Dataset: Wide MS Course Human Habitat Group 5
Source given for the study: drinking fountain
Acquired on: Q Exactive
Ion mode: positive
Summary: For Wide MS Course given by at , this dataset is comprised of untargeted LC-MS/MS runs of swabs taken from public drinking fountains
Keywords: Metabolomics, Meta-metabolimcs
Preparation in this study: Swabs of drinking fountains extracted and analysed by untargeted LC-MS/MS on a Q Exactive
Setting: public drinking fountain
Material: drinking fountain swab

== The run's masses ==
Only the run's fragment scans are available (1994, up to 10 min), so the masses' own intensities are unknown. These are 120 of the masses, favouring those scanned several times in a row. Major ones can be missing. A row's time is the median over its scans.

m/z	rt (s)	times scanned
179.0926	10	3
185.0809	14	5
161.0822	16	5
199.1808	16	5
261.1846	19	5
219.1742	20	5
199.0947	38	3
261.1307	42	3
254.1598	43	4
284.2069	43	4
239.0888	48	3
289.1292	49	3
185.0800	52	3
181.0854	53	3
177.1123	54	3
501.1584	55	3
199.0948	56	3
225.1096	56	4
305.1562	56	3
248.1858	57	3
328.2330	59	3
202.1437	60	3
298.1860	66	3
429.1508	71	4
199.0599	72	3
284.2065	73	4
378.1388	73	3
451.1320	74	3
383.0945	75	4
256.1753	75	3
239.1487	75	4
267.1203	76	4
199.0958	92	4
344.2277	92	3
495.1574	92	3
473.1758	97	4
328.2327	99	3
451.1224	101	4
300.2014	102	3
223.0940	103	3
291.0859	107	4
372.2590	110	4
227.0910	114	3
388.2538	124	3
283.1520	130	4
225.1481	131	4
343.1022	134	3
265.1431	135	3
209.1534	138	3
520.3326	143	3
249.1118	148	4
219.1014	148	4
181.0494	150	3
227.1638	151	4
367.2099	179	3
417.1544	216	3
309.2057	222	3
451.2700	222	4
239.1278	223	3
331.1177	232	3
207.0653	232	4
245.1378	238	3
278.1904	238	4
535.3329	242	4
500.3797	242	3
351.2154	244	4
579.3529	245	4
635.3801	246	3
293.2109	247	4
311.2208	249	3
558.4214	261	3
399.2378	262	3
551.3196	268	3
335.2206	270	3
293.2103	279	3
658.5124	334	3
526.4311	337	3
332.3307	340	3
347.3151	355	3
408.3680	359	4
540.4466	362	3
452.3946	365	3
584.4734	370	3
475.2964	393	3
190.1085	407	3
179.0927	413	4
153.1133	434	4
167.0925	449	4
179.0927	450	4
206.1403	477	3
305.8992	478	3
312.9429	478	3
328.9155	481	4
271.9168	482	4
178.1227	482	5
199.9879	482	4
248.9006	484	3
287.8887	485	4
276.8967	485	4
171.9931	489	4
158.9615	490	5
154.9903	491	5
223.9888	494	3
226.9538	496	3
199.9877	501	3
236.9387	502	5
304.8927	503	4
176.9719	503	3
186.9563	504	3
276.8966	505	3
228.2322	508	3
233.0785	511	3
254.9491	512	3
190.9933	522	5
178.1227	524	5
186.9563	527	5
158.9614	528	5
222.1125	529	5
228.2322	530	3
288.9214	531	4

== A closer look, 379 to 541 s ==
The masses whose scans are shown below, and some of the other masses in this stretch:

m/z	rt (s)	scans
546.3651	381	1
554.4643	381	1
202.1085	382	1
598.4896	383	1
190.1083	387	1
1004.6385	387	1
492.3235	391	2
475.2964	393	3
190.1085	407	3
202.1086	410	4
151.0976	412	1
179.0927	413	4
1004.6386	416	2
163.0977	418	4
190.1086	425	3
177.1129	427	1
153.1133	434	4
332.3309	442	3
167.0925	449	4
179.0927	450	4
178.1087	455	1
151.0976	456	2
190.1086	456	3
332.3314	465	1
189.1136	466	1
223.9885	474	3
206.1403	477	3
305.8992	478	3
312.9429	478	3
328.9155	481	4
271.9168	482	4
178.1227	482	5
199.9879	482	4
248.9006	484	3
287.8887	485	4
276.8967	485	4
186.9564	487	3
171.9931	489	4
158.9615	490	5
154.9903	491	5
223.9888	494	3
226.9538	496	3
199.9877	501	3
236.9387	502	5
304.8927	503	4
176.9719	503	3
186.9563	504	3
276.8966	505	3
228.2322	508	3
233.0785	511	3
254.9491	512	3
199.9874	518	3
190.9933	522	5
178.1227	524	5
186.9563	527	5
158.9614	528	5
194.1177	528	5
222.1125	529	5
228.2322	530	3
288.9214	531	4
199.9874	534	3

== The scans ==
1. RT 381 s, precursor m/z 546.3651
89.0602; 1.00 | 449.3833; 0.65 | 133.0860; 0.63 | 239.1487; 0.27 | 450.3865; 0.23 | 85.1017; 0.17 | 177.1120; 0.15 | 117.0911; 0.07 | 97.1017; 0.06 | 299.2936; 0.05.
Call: C25H56NO9S+; most likely C25H52O9S as [M+NH4]+. No structure assigned. (p = 0.93). Likely class: Organic sulfuric acids and derivatives.
Chance of each structure for C25H52O9S [M+NH4]+: CCCCCCCCCCCCCCCOCCOCCOCCOCCOCCOS(=O)(=O)O: 47% | none of these: 53%

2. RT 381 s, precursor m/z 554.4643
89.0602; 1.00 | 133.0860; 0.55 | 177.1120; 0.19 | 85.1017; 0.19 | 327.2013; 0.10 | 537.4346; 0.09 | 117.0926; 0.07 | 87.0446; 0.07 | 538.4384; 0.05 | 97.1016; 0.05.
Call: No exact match. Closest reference: Polidocanol, CCCCCCCCCCCCOCCOCCOCCOCCOCCOCCOCCOCCOCCO ([M+NH4]+ 600.4681), shifted by -46.0055 (-CH2O2). That gives C29H60O8 ([M+NH4]+). The link is tentative.

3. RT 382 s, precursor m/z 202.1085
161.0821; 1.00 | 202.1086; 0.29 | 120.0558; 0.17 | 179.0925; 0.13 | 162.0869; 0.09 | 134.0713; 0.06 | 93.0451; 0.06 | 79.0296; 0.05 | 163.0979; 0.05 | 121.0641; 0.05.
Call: The ion is C10H12N5+. (p = 0.99)

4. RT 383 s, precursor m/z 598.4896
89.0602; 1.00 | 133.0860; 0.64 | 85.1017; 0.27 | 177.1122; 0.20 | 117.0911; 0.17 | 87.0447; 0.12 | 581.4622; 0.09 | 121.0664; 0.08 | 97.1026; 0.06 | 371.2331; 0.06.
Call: The ion is C31H68NO9+. (p = 1.00) Likely class: Organooxygen compounds.

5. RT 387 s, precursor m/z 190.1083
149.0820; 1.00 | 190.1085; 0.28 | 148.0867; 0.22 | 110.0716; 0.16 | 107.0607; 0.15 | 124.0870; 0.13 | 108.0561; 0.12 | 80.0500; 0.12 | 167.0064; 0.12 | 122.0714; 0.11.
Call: The ion is C9H12N5+. (p = 0.97)

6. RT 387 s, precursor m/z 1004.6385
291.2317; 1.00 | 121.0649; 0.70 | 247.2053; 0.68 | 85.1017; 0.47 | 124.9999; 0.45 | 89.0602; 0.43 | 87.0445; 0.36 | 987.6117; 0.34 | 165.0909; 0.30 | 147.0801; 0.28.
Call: Precursor loses NH3 to 987.6117. Small ions: 121.0649 C8H9O+, 89.0602 C4H9O2+, 87.0445 C4H7O2+, 85.1017 C6H13+. Commonly read as 89.0602 (polyethylene glycol unit), though other structures fit. No formula scored well. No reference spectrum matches.

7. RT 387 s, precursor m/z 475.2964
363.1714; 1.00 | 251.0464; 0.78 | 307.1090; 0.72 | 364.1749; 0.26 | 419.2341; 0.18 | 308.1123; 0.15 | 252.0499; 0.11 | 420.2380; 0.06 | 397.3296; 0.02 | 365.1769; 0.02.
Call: C28H44O4P+; most likely C28H43O4P as [M+H]+. No structure assigned. (p = 0.90) Likely class: Organic phosphoric acids and derivatives.

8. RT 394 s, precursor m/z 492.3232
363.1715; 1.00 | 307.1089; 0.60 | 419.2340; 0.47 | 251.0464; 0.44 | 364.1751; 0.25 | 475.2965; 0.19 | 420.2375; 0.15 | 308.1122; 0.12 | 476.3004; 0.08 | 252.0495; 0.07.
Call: Appears at about the same time as scan 7, and together they fit one molecule, C28H43O4P, as [M+H]+ there and [M+NH4]+ here. Precursor loses NH3 to 475.2965. [M+NH4]+ of C28H43O4P; best candidate, uncertain: bis(2,4-ditert-butylphenyl) hydrogen phosphate, CC(C)(C)c1ccc(OP(=O)(O)Oc2ccc(C(C)(C)C)cc2C(C)(C)C)c(C(C)(C)C)c1. (p = 0.64). Likely class: Organic phosphoric acids and derivatives.
Chance of each structure for C28H43O4P [M+NH4]+: bis(2,4-ditert-butylphenyl) hydrogen phosphate, CC(C)(C)c1ccc(OP(=O)(O)Oc2ccc(C(C)(C)C)cc2C(C)(C)C)c(C(C)(C)C)c1: 64% | bis(2,6-ditert-butylphenyl) hydrogen phosphate, CC(C)(C)c1cccc(C(C)(C)C)c1OP(=O)(O)Oc1c(C(C)(C)C)cccc1C(C)(C)C: 4% | bis(3,5-ditert-butylphenyl) hydrogen phosphate, CC(C)(C)c1cc(OP(=O)(O)Oc2cc(C(C)(C)C)cc(C(C)(C)C)c2)cc(C(C)(C)C)c1: 3% | none of these: 29%

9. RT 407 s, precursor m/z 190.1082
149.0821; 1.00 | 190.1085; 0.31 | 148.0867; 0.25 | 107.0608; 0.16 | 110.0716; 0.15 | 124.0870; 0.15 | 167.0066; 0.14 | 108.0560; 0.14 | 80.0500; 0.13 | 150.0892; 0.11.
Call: The ion is C9H12N5+. (p = 0.97)

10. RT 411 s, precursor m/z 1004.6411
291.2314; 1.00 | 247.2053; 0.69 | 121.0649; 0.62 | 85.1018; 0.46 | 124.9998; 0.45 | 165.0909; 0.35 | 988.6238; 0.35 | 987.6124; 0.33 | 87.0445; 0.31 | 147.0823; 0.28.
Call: Small ions: 121.0649 C8H9O+, 87.0445 C4H7O2+, 85.1018 C6H13+. No formula scored well. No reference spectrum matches.

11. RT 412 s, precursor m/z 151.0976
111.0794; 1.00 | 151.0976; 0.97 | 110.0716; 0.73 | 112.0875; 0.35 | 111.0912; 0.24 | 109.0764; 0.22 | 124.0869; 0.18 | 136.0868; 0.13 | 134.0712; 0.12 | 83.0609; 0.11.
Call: The ion is C7H11N4+. (p = 0.99)

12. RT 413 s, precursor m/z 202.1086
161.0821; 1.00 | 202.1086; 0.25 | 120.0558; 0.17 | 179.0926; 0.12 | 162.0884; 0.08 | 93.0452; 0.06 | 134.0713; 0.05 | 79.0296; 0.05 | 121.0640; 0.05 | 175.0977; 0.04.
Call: The ion is C10H12N5+. (p = 0.99)

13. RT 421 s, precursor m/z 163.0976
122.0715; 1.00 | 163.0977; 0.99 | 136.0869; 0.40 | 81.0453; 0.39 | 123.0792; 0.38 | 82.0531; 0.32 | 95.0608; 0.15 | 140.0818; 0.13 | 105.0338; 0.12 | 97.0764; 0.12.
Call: The ion is C8H11N4+. (p = 1.00)

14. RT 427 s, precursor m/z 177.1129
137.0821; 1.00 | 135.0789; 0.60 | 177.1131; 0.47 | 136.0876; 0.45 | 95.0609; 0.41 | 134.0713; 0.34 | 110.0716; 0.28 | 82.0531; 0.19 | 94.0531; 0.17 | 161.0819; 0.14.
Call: The ion is C9H13N4+. (p = 0.99)

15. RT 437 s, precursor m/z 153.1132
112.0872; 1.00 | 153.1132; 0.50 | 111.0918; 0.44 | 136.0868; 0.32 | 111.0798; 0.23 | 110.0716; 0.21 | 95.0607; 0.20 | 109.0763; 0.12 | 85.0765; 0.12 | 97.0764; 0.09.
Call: The ion is C7H13N4+. (p = 1.00)

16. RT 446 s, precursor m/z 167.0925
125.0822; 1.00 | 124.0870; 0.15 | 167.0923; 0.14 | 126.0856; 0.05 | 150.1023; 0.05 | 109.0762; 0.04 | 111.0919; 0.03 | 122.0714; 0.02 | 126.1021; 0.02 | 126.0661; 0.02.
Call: The ion is C7H11N4O+. (p = 0.98) Likely class: Organonitrogen compounds.

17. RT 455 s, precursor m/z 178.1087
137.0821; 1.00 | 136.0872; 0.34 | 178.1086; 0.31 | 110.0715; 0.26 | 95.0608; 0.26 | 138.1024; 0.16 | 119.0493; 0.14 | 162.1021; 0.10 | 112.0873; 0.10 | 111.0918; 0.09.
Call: The ion is C8H12N5+. (p = 1.00)

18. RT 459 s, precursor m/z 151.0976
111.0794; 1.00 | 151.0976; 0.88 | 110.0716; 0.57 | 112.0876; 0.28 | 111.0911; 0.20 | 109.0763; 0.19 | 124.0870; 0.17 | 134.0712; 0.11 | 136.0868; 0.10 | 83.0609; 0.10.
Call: The ion is C7H11N4+. (p = 0.99)

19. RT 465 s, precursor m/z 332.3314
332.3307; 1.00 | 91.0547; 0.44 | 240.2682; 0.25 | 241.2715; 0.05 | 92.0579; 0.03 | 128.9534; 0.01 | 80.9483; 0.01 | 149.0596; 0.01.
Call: [M]+ of C23H42N: Benzyl-dimethyl-tetradecylammonium, CCCCCCCCCCCCCC[N+](C)(C)Cc1ccccc1, or an isomer much like it. (p = 0.95) Likely class: Benzene and substituted derivatives.

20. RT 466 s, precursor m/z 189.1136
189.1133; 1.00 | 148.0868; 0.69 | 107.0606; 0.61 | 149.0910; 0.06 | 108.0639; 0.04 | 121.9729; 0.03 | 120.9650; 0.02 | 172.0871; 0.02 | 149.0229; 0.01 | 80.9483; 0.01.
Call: The ion is C10H13N4+. (p = 0.99)

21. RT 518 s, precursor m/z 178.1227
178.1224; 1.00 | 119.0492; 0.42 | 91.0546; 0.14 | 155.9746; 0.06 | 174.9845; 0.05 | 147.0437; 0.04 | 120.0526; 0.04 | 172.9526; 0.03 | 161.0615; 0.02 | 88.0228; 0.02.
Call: The ion is C11H16NO+. (p = 1.00)

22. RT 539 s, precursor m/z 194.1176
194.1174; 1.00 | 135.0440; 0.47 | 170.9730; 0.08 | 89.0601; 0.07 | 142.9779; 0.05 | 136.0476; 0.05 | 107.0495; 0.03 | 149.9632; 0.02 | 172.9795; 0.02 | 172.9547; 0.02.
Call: The ion is C11H16NO2+. (p = 0.99)

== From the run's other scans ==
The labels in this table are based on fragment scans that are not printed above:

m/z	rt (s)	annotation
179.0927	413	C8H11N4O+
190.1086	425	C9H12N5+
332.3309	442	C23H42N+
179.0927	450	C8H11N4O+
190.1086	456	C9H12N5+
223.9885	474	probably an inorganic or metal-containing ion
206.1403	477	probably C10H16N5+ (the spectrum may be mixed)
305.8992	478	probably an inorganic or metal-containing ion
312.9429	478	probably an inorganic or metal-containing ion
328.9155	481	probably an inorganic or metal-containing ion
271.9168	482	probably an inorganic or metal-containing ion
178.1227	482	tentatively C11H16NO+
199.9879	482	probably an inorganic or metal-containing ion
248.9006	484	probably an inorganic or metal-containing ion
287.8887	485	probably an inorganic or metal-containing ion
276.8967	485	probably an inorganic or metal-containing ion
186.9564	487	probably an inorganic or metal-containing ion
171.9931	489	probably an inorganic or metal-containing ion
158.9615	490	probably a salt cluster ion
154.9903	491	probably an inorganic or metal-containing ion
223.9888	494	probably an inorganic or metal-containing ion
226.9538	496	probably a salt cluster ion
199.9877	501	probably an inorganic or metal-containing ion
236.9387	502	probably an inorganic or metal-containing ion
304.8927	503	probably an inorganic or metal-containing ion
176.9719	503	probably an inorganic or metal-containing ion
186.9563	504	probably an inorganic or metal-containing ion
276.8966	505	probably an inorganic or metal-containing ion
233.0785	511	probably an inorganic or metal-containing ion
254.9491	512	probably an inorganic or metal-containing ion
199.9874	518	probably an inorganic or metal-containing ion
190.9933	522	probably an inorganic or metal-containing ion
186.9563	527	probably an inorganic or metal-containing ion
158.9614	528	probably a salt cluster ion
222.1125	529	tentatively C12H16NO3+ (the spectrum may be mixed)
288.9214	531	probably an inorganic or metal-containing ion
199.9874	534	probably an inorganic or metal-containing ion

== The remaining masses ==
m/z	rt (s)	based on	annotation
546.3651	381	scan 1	probably C25H52O9S [M+NH4]+
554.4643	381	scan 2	probably C29H60O8 [M+NH4]+
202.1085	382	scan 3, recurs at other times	C10H12N5+ (perhaps background, or a peak's tail)
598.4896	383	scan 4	C31H68NO9+
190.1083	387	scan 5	C9H12N5+
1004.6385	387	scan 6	unknown
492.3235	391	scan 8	tentatively bis(2,4-ditert-butylphenyl) hydrogen phosphate, C28H43O4P [M+NH4]+, usually a lab contaminant
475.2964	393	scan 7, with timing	probably [M+H]+ of the molecule that gives 492.3235 (C28H43O4P), usually a lab contaminant
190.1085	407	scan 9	C9H12N5+
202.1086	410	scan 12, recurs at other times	C10H12N5+ (perhaps background, or a peak's tail)
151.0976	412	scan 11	C7H11N4+
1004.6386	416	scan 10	unknown
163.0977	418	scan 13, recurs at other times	C8H11N4+ (perhaps background, or a peak's tail)
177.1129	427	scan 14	C9H13N4+
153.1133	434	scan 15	C7H13N4+
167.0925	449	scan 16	C7H11N4O+
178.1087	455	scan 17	C8H12N5+
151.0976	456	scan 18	C7H11N4+
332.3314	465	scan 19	Benzyl-dimethyl-tetradecylammonium or an isomer, C23H42N [M]+, usually a lab contaminant
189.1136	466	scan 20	C10H13N4+
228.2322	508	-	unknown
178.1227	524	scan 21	C11H16NO+
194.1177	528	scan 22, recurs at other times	C11H16NO2+ (perhaps background, or a peak's tail)
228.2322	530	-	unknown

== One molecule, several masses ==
- At 391 s, 2 masses probably come from one molecule, tentatively bis(2,4-ditert-butylphenyl) hydrogen phosphate (C28H43O4P), usually a lab contaminant: 492.3235 [M+NH4]+ and 475.2964 [M+H]+.